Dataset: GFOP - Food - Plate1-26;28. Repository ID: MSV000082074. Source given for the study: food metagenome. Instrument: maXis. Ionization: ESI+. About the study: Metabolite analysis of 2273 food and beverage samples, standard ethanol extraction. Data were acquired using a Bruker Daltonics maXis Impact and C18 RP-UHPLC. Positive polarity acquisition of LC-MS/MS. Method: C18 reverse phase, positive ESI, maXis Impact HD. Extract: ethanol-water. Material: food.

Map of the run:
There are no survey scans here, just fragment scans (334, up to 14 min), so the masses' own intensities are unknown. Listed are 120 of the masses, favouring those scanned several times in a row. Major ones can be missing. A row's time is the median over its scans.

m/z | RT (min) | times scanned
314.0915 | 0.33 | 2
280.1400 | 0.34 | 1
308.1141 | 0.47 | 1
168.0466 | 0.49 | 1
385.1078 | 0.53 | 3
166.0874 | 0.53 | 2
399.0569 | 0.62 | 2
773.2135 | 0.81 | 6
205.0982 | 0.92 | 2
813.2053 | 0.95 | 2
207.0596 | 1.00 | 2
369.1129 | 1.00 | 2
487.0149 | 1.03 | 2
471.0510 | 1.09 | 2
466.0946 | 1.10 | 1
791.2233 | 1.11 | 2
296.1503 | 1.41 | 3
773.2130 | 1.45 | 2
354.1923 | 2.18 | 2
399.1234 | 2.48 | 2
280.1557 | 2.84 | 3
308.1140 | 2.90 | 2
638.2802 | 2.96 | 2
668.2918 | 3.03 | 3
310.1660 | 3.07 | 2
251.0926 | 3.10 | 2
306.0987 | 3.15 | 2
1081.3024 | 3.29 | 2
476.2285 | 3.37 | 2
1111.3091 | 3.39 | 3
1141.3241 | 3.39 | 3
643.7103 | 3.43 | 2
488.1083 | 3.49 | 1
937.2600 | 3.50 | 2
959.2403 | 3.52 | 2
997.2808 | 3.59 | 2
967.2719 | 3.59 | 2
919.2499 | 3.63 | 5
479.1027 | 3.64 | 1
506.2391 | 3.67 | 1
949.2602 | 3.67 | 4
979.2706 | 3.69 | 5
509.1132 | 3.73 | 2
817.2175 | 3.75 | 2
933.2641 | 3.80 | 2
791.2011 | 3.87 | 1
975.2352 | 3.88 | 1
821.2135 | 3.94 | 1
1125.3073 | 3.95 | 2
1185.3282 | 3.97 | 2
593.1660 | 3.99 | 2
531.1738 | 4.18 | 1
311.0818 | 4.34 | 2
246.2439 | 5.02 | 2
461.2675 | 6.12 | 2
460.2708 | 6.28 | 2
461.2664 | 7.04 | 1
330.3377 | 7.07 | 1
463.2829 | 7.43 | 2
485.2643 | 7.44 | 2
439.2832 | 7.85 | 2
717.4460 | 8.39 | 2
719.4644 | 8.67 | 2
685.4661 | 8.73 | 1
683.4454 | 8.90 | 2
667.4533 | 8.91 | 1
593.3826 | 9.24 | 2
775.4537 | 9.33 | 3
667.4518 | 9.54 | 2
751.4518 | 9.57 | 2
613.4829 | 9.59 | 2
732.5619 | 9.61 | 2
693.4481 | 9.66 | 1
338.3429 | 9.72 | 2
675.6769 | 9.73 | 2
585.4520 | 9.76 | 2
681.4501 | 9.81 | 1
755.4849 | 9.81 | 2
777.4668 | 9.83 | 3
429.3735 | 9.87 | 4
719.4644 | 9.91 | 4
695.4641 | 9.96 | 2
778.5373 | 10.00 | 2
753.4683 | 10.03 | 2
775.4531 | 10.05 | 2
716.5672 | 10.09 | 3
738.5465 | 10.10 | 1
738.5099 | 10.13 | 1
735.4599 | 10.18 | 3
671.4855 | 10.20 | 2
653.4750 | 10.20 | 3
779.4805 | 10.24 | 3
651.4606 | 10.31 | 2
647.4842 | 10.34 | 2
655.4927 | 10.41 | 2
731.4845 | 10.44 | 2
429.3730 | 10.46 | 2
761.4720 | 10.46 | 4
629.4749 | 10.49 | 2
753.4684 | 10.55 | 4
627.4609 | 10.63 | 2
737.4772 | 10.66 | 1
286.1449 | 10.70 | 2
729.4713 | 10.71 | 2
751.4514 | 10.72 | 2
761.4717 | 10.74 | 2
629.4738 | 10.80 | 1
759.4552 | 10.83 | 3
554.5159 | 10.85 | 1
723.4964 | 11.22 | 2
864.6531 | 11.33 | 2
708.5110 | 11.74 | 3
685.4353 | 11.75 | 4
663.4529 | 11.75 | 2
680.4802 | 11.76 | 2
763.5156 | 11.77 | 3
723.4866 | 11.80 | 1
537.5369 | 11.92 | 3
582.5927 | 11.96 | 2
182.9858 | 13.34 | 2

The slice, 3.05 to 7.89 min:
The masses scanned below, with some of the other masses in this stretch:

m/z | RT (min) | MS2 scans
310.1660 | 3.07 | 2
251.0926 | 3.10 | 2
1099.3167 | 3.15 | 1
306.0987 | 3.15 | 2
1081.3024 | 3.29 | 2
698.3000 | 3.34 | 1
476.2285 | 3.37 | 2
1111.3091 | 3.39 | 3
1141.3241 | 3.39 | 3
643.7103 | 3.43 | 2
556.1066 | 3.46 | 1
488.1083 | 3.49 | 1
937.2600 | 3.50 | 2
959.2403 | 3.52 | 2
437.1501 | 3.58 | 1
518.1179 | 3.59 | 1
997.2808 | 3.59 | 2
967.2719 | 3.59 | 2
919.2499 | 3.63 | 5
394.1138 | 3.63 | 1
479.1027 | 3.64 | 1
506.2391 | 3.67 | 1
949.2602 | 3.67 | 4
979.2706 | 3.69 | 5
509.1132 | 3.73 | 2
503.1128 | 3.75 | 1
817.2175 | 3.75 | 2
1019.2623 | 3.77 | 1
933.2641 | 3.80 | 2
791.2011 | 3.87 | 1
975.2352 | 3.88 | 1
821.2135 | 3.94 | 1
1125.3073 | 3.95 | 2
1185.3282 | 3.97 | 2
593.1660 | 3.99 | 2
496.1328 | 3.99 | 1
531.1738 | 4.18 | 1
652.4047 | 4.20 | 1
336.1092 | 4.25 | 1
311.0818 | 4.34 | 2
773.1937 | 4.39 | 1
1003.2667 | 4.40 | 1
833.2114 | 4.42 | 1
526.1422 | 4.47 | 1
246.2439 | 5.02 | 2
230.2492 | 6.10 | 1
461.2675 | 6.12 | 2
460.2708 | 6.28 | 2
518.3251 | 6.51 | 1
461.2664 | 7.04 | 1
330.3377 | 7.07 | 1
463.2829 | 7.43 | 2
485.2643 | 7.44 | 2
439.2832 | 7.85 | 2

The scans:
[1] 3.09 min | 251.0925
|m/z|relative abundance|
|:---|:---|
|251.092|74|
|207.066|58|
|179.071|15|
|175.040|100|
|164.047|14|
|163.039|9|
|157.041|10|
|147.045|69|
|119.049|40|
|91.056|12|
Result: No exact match. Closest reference: Sinapic acid, COc1cc(C=CC(=O)O)cc(OC)c1O ([M+H]+ 225.0757), shifted by +26.0157 (+C2H2). Formula C13H14O5, [M+H]+. Probably C2H2 more (two carbons and a double bond); the site is not known. Treat the relationship as a lead only.
Peak assignments:
m/z 119.049 C8H7O+
m/z 147.045 C9H7O2+
m/z 164.047 C9H8O3+•
m/z 175.040 C10H7O3+ loss of C3H8O2
m/z 179.071 C10H11O3+ loss of C3H4O2
m/z 207.066 C11H11O4+ loss of C2H4O
m/z 251.092 C13H15O5+ precursor

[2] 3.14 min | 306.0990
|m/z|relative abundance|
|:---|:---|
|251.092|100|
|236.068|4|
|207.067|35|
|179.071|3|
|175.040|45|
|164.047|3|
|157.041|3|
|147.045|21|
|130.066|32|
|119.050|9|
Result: Ion formula probably C15H16NO6+. (p = 0.70).
Ranked candidates:
O=C1OC2C(O)COC2(O)C1(O)Cc1c[nH]c2ccccc12 as [M+H]+ 0.12
O=C(O)C1OC([n+]2ccc3ccccc3c2)C(O)C(O)C1O as [M]+ (in silico) 0.05
O=C(O)C1OC([n+]2cccc3ccccc32)C(O)C(O)C1O as [M]+ (in silico) 0.05
other 0.78
Peak assignments:
m/z 119.050 C8H7O+
m/z 130.066 C9H8N+
m/z 147.045 C9H7O2+
m/z 175.040 C10H7O3+
m/z 207.067 C11H11O4+ loss of C4H5NO2
m/z 251.092 C13H15O5+ loss of C2HNO

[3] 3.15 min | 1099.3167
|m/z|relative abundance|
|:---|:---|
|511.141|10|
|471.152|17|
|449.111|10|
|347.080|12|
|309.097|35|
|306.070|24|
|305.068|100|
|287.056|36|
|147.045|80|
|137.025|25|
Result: Ion formula probably C48H59O29+. (p = 0.82).
Peak assignments:
m/z 137.025 C7H5O3+
m/z 147.045 C9H7O2+
m/z 287.056 C15H11O6+
m/z 305.068 C15H13O7+
m/z 347.080 C17H15O8+
m/z 449.111 C21H21O11+
m/z 471.152 C21H27O12+
m/z 511.141 C30H23O8+

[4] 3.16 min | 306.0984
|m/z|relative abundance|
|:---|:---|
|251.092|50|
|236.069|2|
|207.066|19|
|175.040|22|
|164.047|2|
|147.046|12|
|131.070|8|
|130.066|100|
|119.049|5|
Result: Ion formula probably C15H16NO6+. (p = 0.70).
Ranked candidates:
O=C1OC2C(O)COC2(O)C1(O)Cc1c[nH]c2ccccc12 as [M+H]+ 0.12
O=C(O)C1OC([n+]2ccc3ccccc3c2)C(O)C(O)C1O as [M]+ (in silico) 0.05
O=C(O)C1OC([n+]2cccc3ccccc32)C(O)C(O)C1O as [M]+ (in silico) 0.05
other 0.78
Peak assignments:
m/z 119.049 C8H7O+
m/z 130.066 C9H8N+
m/z 147.046 C9H7O2+
m/z 175.040 C10H7O3+
m/z 207.066 C11H11O4+ loss of C4H5NO2
m/z 251.092 C13H15O5+ loss of C2HNO

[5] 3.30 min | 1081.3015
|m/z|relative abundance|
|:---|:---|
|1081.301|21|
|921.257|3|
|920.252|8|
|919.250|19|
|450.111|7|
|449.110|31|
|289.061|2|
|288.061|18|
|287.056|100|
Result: Ion formula probably C48H57O28+. (p = 0.64).
Peak assignments:
m/z 287.056 C15H11O6+
m/z 449.110 C21H21O11+
m/z 1081.301 C48H57O28+ precursor

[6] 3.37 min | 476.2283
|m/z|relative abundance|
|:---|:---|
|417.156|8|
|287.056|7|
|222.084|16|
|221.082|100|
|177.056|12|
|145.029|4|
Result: Ion formula probably C25H34NO8+. (p = 0.62).
Peak assignments:
m/z 145.029 C9H5O2+
m/z 177.056 C10H9O3+
m/z 221.082 C12H13O4+
m/z 287.056 C15H11O6+
m/z 417.156 C22H25O8+ loss of C3H9N

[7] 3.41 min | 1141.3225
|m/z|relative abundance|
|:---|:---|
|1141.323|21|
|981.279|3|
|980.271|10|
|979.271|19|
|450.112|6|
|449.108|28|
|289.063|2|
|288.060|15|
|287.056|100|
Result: Ion formula probably C50H61O30+. This scan alone may not settle the call. (p = 0.70).
Peak assignments:
m/z 287.056 C15H11O6+
m/z 980.271 C40H52O28+•
m/z 1141.323 C50H61O30+ precursor

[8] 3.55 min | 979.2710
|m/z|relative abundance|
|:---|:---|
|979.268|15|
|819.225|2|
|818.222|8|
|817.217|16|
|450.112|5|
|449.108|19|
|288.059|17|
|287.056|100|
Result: Ion C44H51O25+, likely [M]+ of C44H51O25; structure open. (p = 0.96). Likely class: Flavonoids.
Peak assignments:
m/z 287.056 C15H11O6+
m/z 979.268 C44H51O25+ precursor

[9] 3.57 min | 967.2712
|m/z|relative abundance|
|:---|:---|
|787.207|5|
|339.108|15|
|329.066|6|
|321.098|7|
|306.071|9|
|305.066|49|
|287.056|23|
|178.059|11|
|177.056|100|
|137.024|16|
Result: Ion formula probably C43H51O25+. This scan alone may not settle the call. (p = 0.69).
Peak assignments:
m/z 137.024 C7H5O3+
m/z 177.056 C10H9O3+
m/z 287.056 C15H11O6+
m/z 305.066 C15H13O7+
m/z 321.098 C16H17O7+
m/z 329.066 C17H13O7+
m/z 339.108 C16H19O8+

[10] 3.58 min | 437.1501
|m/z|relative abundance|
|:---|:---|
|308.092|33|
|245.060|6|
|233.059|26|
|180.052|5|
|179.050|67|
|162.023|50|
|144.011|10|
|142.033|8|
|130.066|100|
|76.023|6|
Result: [M+H]+ of C19H24N4O6S; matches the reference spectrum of O=C(O)CNC(=O)C(CS)NC(=O)CCC(NCc1c[nH]c2ccccc12)C(=O)O.
Peak assignments:
m/z 76.023 C2H6NS+
m/z 130.066 C9H8N+ indolylmethyl (quinolinium)
m/z 142.033 C6H8NOS+
m/z 162.023 C5H8NO3S+ (piece *C(CS)C(=O)NCC(=O)O)
m/z 245.060 C9H13N2O4S+
m/z 308.092 C10H18N3O6S+ (piece *NC(CCC(=O)NC(CS)C(=O)NCC(=O)O)C(=O)O)

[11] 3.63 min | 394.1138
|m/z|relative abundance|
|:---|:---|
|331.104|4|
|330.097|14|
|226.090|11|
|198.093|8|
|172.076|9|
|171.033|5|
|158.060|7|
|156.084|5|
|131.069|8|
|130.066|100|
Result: Ion C18H20NO9+, likely [M+H]+ of C18H19NO9; structure open. (p = 0.97).
Peak assignments:
m/z 130.066 C9H8N+
m/z 172.076 C11H10NO+
m/z 198.093 C13H12NO+
m/z 330.097 C14H18O9+•

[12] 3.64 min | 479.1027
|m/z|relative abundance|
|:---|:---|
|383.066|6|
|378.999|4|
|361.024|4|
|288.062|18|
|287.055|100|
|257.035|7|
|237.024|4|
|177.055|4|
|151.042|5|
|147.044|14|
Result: Formula candidates: C16H24N4O9PS+, score 0.13.

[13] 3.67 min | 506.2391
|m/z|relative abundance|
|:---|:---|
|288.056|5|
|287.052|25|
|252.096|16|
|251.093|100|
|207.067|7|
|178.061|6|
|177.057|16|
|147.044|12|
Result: Ion formula probably C26H36NO9+. (p = 0.53).
Peak assignments:
m/z 147.044 C9H7O2+
m/z 177.057 C10H9O3+
m/z 207.067 C11H11O4+
m/z 251.093 C13H15O5+

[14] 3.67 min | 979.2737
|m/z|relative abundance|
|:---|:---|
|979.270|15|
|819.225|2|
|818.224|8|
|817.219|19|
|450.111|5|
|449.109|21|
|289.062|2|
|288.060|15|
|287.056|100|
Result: Ion C44H51O25+, likely [M]+ of C44H51O25; structure open. (p = 0.95). Likely class: Flavonoids.
Peak assignments:
m/z 287.056 C15H11O6+
m/z 449.109 C21H21O11+
m/z 979.270 C44H51O25+ precursor

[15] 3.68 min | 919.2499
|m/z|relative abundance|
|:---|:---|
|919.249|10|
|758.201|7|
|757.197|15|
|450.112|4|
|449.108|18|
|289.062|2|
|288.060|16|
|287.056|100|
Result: Tentatively COc1cc(C=CC(=O)OCC2OC(Oc3cc4c(OC5OC(CO)C(O)C(O)C5O)cc(O)cc4[o+]c3-c3ccc(O)c(O)c3)C(OC3OCC(O)C(O)C3O)C(O)C2O)ccc1O or a related isomer (C42H47O23, [M]+). (p = 0.52).
Ranked candidates for C42H47O23 [M]+:
COc1cc(C=CC(=O)OCC2OC(Oc3cc4c(OC5OC(CO)C(O)C(O)C5O)cc(O)cc4[o+]c3-c3ccc(O)c(O)c3)C(OC3OCC(O)C(O)C3O)C(O)C2O)ccc1O 0.14
COc1cc(C=CC(=O)OCC2OC(OCC3OC(Oc4cc5c(O)cc(O)cc5[o+]c4-c4ccc(O)c(O)c4)C(OCC4OC(O)C(O)C4O)C(O)C3O)C(O)C(O)C2O)ccc1O 0.08
Cyanidin 3-xylosyl(feruloylglucosyl)galactoside, COc1cc(C=CC(=O)OCC2OC(OCC3OC(Oc4cc5c(O)cc(O)cc5[o+]c4-c4ccc(O)c(O)c4)C(OC4OCC(O)C(O)C4O)C(O)C3O)C(O)C(O)C2O)ccc1O 0.07
other 0.71
Peak assignments:
m/z 287.056 C15H11O6+
m/z 919.249 C42H47O23+ precursor

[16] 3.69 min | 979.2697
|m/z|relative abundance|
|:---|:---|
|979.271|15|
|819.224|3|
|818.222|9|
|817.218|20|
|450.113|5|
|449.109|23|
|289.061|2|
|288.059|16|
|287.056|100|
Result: Ion C44H51O25+, likely [M]+ of C44H51O25; structure open. (p = 0.95).
Peak assignments:
m/z 287.056 C15H11O6+
m/z 449.109 C21H21O11+
m/z 979.271 C44H51O25+ precursor

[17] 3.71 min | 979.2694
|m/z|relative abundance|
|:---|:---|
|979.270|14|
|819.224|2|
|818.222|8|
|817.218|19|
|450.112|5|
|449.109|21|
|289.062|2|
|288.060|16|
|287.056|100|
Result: Ion C44H51O25+, likely [M]+ of C44H51O25; structure open. (p = 0.95).
Peak assignments:
m/z 287.056 C15H11O6+
m/z 449.109 C21H21O11+
m/z 979.270 C44H51O25+ precursor

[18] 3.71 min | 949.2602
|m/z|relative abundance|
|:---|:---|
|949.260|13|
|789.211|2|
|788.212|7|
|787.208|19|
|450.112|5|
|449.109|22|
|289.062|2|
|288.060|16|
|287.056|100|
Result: Ion C43H49O24+, likely [M]+ of C43H49O24; structure open. (p = 0.70).
Peak assignments:
m/z 287.056 C15H11O6+
m/z 449.109 C21H21O11+
m/z 949.260 C43H49O24+ precursor

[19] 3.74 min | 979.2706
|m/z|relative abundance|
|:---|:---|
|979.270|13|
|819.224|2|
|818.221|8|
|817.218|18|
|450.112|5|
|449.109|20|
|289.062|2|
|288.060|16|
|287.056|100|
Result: Ion C44H51O25+, likely [M]+ of C44H51O25; structure open. (p = 0.95).
Peak assignments:
m/z 287.056 C15H11O6+
m/z 449.109 C21H21O11+
m/z 979.270 C44H51O25+ precursor

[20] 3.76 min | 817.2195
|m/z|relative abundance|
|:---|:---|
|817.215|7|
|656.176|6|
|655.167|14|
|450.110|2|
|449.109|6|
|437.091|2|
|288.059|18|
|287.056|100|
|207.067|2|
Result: Ion C38H41O20+, likely [M]+ of C38H41O20; structure open. (p = 0.78).
Ranked candidates for C38H41O20 [M]+:
COc1cc(C=CC(=O)OCC2OC(Oc3cc4c(OC5OC(CO)C(O)C(O)C5O)cc(O)cc4[o+]c3-c3ccc(O)c(O)c3)C(O)C(O)C2O)cc(OC)c1O 0.12
COc1cc(C=CC(=O)OCC2OC(Oc3cc(O)cc4[o+]c(-c5ccc(O)c(O)c5)c(OC5OC(CO)C(O)C(O)C5O)cc34)C(O)C(O)C2O)cc(OC)c1O (in silico) 0.04
other 0.84
Peak assignments:
m/z 287.056 C15H11O6+
m/z 449.109 C21H21O11+
m/z 655.167 C32H31O15+
m/z 817.215 C38H41O20+ precursor

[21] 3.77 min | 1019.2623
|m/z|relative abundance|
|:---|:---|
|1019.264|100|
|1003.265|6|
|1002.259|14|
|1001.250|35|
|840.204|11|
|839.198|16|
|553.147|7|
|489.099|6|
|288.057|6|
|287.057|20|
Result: Ion formula probably C51H48NaO21+. (p = 0.66).
Peak assignments:
m/z 287.057 C15H11O6+
m/z 839.198 C45H36NaO15+
m/z 1001.250 C51H46NaO20+ loss of H2O
m/z 1002.259 C51H47NaO20+•
m/z 1019.264 C51H48NaO21+ precursor

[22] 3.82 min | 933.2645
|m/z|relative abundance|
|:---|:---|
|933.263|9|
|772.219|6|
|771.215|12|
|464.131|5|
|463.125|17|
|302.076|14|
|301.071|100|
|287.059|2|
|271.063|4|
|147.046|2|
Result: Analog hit: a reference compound | COc1cc(-c2[o+]c3cccc(OC4OC(CO)C(O)C(O)C4O)c3cc2OC2OC(COC3OC(C)C(OC(=O)C=Cc4ccc(O)cc4)C(O)C3O)C(O)C(O)C2O)cc(O)c1O | [M]+ | delta +15.9949 | +O. That gives C43H49O23+. Suggests an extra oxygen (hydroxylated or oxidized form).
Peak assignments:
m/z 147.046 C9H7O2+
m/z 271.063 C15H11O5+
m/z 301.071 C16H13O6+
m/z 463.125 C22H23O11+
m/z 771.215 C37H39O18+
m/z 933.263 C43H49O23+ precursor

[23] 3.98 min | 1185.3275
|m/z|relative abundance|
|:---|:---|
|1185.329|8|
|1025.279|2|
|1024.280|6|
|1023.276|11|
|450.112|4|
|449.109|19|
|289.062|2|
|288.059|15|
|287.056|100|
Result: Tentatively Cyanidin 3-(6'',6'''-disinapylsophoroside)-5-glucoside, COc1cc(C=CC(=O)OCC2OC(OC3C(Oc4cc5c(OC6OC(CO)C(O)C(O)C6O)cc(O)cc5[o+]c4-c4ccc(O)c(O)c4)OC(COC(=O)C=Cc4cc(OC)c(O)c(OC)c4)C(O)C3O)C(O)C(O)C2O)cc(OC)c1O or a related isomer (C55H61O29, [M]+). (p = 0.52). Likely class: Flavonoids.
Peak assignments:
m/z 287.056 C15H11O6+
m/z 449.109 C21H21O11+
m/z 1185.329 C55H61O29+ precursor

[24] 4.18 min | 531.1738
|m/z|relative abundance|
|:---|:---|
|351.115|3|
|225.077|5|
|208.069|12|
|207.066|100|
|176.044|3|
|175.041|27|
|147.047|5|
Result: Ion formula C23H31O14+; adduct and structure open. (p = 1.00). Likely class: Cinnamic acids and derivatives.
Peak assignments:
m/z 175.041 C10H7O3+
m/z 207.066 C11H11O4+
m/z 225.077 C11H13O5+

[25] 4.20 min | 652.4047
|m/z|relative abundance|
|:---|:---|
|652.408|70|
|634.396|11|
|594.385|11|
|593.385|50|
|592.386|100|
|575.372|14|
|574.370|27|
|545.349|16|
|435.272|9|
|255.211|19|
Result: Losses from the precursor: H2O to 634.396, C2H4O2 to 592.386.

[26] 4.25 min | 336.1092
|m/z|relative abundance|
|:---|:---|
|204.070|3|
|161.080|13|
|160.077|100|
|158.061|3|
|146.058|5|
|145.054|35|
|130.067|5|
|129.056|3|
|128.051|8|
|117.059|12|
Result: Tentatively COn1cc(CC2(O)C(=O)OC3C(O)COC32O)c2ccccc21 or a related isomer (C16H17NO7, [M+H]+). (p = 0.53).
Peak assignments:
m/z 117.059 C8H7N+•
m/z 128.051 C9H6N+
m/z 130.067 C9H8N+
m/z 145.054 C9H7NO+•
m/z 160.077 C10H10NO+

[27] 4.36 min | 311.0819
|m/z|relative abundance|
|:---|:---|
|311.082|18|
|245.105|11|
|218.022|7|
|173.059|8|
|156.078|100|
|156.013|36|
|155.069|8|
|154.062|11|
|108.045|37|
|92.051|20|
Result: [M+H]+ of C12H14N4O4S, probably Sulfadimethoxine, COc1cc(NS(=O)(=O)c2ccc(N)cc2)nc(OC)n1. (p = 0.79). Likely class: Benzene and substituted derivatives.
Ranked candidates for C12H14N4O4S [M+H]+:
Sulfadimethoxine, COc1cc(NS(=O)(=O)c2ccc(N)cc2)nc(OC)n1 0.79
sulphamoprine, COc1cc(OC)nc(NS(=O)(=O)c2ccc(N)cc2)n1 0.09
Sulfadoxine, COc1ncnc(NS(=O)(=O)c2ccc(N)cc2)c1OC 0.05
other 0.07
Peak assignments:
m/z 92.051 C6H6N+ (piece *c1ccc(N)cc1)
m/z 108.045 C6H6NO+
m/z 154.062 C6H8N3O2+ (piece *Nc1cc(OC)nc(OC)n1)
m/z 156.013 C6H6NO2S+ (piece *S(=O)(=O)c1ccc(N)cc1)
m/z 156.078 C6H10N3O2+ (piece *Nc1cc(OC)nc(OC)n1)
m/z 245.105 C12H13N4O2+ loss of H2O2S
m/z 311.082 C12H15N4O4S+ precursor

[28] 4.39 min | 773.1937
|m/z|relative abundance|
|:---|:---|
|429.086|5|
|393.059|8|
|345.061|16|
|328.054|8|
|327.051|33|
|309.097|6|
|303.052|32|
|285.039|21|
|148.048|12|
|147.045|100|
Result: Ion C36H37O19+, likely [M+H]+ of C36H36O19; structure open. (p = 0.85). Likely class: Flavonoids.
Ranked candidates for C36H36O19 [M+H]+:
O=C(C=Cc1ccc(O)cc1)OCC1OC(Oc2c(-c3ccc(O)c(O)c3)oc3cc(OC4OC(CO)C(O)C(O)C4O)cc(O)c3c2=O)C(O)C(O)C1O 0.21
O=C(C=Cc1ccc(O)cc1)OCC1OC(OC2C(Oc3c(-c4ccc(O)c(O)c4)oc4cc(O)cc(O)c4c3=O)OC(CO)C(O)C2O)C(O)C(O)C1O (in silico) 0.03
other 0.76
Peak assignments:
m/z 147.045 C9H7O2+
m/z 303.052 C15H11O7+
m/z 327.051 C17H11O7+
m/z 345.061 C17H13O8+
m/z 429.086 C21H17O10+

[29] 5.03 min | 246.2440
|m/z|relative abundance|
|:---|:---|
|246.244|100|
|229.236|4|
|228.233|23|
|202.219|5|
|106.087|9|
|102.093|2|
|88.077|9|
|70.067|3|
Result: Ion formula C14H32NO2+; adduct and structure open. This scan alone may not settle the call. (p = 0.98).
Peak assignments:
m/z 228.233 C14H30NO+ loss of H2O
m/z 246.244 C14H32NO2+ precursor

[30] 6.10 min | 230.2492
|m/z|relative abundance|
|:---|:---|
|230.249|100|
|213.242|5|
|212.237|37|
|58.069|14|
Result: Ion formula probably C14H32NO+.

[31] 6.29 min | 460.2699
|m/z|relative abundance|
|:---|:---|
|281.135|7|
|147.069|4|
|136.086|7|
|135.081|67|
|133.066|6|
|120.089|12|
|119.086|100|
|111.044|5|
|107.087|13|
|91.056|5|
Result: Ion formula probably C26H38NO6+. This scan alone may not settle the call. (p = 0.70).
Peak assignments:
m/z 91.056 C7H7+
m/z 107.087 C8H11+
m/z 111.044 C6H7O2+
m/z 119.086 C9H11+
m/z 133.066 C9H9O+
m/z 135.081 C9H11O+

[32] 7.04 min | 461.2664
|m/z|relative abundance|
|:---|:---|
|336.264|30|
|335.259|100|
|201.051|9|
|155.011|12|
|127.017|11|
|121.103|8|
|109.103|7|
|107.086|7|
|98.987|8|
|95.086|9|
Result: Ion formula probably C23H42O7P+. This scan alone may not settle the call. (p = 0.55).
Ranked candidates for C23H41O7P [M+H]+:
CCC=CCC=CCC=CCCCCCCCC(=O)OCC(O)COP(=O)(O)OCC 0.23
other 0.77
Peak assignments:
m/z 95.086 C7H11+
m/z 107.086 C8H11+
m/z 127.017 C2H8O4P+
m/z 155.011 C3H8O5P+
m/z 335.259 C21H35O3+

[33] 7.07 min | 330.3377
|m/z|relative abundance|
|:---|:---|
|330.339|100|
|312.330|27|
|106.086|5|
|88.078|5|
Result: Ion formula C20H44NO2+; adduct and structure open. (p = 1.00).
Peak assignments:
m/z 312.330 C20H42NO+ loss of H2O
m/z 330.339 C20H44NO2+ precursor

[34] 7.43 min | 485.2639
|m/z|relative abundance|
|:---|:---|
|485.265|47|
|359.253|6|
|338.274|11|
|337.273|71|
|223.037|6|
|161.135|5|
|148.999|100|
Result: Tentatively CCCCCC=CCC=CCCCCCCCC(=O)OCC(O)COP(=O)(O)OCC or a related isomer (C23H43O7P, [M+Na]+). (p = 0.52).
Ranked candidates for C23H43O7P [M+Na]+:
CCCCCC=CCC=CCCCCCCCC(=O)OCC(O)COP(=O)(O)OCC 0.35
CCCCCC=CCC=CCCCCCCCC(=O)OCC(O)COP(=O)(OC)OC (in silico) 0.07
other 0.58
Peak assignments:
m/z 148.999 C2H7NaO4P+
m/z 223.037 C5H13NaO6P+
m/z 337.273 C19H38NaO3+
m/z 485.265 C23H43NaO7P+ precursor

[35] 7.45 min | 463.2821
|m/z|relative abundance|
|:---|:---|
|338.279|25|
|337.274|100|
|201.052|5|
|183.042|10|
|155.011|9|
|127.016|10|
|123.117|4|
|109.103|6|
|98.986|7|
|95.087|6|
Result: Elutes with scan 34, and together they fit one molecule, C23H43O7P, as [M+Na]+ there and [M+H]+ here. That would make the ion C23H44O7P+.

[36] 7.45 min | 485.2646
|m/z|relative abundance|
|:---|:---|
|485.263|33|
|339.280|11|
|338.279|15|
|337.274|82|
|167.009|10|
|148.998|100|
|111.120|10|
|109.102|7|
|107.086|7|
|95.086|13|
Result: Tentatively CCCCCC=CCC=CCCCCCCCC(=O)OCC(O)COP(=O)(O)OCC or a related isomer (C23H43O7P, [M+Na]+). (p = 0.52).
Ranked candidates for C23H43O7P [M+Na]+:
CCCCCC=CCC=CCCCCCCCC(=O)OCC(O)COP(=O)(O)OCC 0.35
CCCCCC=CCC=CCCCCCCCC(=O)OCC(O)COP(=O)(OC)OC (in silico) 0.07
other 0.58
Peak assignments:
m/z 95.086 C7H11+
m/z 107.086 C8H11+
m/z 109.102 C8H13+
m/z 148.998 C2H7NaO4P+
m/z 167.009 C2H9NaO5P+
m/z 337.274 C19H38NaO3+
m/z 485.263 C23H43NaO7P+ precursor

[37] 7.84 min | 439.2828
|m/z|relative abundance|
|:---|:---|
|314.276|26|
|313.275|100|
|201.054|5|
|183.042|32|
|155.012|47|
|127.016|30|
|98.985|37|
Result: Tentatively CCCCCCCCCCCCCCCC(=O)OCC(O)COP(=O)(O)OCC or a related isomer (C21H43O7P, [M+H]+). (p = 0.69).
Peak assignments:
m/z 98.985 H4O4P+
m/z 127.016 C2H8O4P+
m/z 155.012 C3H8O5P+
m/z 201.054 C5H14O6P+
m/z 313.275 C19H37O3+

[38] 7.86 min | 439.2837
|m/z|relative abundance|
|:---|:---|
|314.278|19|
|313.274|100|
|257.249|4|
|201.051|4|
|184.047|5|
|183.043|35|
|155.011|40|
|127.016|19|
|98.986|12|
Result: Tentatively CCCCCCCCCCCCCCCC(=O)OCC(O)COP(=O)(O)OCC or a related isomer (C21H43O7P, [M+H]+). (p = 0.69). Likely class: Glycerophospholipids.
Peak assignments:
m/z 127.016 C2H8O4P+
m/z 155.011 C3H8O5P+
m/z 183.043 C5H12O5P+
m/z 313.274 C19H37O3+

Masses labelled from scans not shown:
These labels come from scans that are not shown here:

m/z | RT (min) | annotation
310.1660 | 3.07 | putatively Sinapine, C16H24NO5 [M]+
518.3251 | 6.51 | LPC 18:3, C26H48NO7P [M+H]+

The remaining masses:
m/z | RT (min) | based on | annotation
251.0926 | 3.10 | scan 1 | probably C13H14O5 [M+H]+
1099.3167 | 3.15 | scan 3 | tentatively C48H59O29+
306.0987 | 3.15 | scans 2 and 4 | tentatively C15H16NO6+
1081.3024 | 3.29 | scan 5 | tentatively C48H57O28+
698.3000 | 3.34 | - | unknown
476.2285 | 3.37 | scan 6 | tentatively C25H34NO8+
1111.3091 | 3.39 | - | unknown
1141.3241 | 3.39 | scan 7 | tentatively C50H61O30+
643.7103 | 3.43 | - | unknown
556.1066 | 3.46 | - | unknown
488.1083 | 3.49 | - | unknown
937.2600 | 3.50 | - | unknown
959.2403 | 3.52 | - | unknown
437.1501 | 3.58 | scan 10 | putatively O=C(O)CNC(=O)C(CS)NC(=O)CCC(NCc1c[nH]c2ccccc12)C(=O)O, C19H24N4O6S [M+H]+
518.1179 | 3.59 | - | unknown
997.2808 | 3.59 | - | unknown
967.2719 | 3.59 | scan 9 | tentatively C43H51O25+
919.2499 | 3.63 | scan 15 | tentatively COc1cc(C=CC(=O)OCC2OC(Oc3cc4c(OC5OC(CO)C(O)C(O)C5O)cc(O)cc4[o+]c3-c3ccc(O)c(O)c3)C(OC3OCC(O)C(O)C3O)C(O)C2O)ccc1O or an isomer, C42H47O23 [M]+
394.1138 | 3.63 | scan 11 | probably C18H19NO9 [M+H]+
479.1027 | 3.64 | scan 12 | unknown
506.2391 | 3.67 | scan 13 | tentatively C26H36NO9+
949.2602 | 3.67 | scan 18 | probably C43H49O24 [M]+
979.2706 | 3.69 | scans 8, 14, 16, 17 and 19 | probably C44H51O25 [M]+
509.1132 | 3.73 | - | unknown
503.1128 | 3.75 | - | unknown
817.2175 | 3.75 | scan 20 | probably C38H41O20 [M]+
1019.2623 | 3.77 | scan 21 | tentatively C51H48NaO21+
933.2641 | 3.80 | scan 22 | C43H49O23+
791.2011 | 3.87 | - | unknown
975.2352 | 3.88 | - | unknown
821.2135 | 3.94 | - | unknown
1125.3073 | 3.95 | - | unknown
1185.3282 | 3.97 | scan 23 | tentatively Cyanidin 3-(6'',6'''-disinapylsophoroside)-5-glucoside or an isomer, C55H61O29 [M]+
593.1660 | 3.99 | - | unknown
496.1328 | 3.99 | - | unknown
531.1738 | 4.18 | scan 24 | C23H31O14+
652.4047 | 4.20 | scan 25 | unknown
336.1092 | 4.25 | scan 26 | tentatively COn1cc(CC2(O)C(=O)OC3C(O)COC32O)c2ccccc21 or an isomer, C16H17NO7 [M+H]+
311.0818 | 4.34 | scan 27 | likely Sulfadimethoxine, C12H14N4O4S [M+H]+, often an added standard
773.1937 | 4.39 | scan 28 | probably C36H36O19 [M+H]+
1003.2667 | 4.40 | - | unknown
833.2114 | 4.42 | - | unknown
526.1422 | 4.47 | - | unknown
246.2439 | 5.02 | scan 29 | probably C14H32NO2+
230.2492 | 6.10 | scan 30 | tentatively C14H32NO+
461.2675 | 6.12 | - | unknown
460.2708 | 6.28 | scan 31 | tentatively C26H38NO6+
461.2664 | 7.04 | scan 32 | tentatively C23H42O7P+
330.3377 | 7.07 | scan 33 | C20H44NO2+
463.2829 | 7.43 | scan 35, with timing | probably [M+H]+ of the molecule that gives 485.2643 (tentatively CCCCCC=CCC=CCCCCCCCC(=O)OCC(O)COP(=O)(O)OCC or an isomer)
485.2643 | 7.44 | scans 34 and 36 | tentatively CCCCCC=CCC=CCCCCCCCC(=O)OCC(O)COP(=O)(O)OCC or an isomer, C23H43O7P [M+Na]+
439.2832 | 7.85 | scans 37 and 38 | tentatively CCCCCCCCCCCCCCCC(=O)OCC(O)COP(=O)(O)OCC or an isomer, C21H43O7P [M+H]+

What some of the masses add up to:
- At 7.44 min, 2 masses probably come from one molecule, tentatively CCCCCC=CCC=CCCCCCCCC(=O)OCC(O)COP(=O)(O)OCC or an isomer (C23H43O7P): 485.2643 [M+Na]+ and 463.2829 [M+H]+.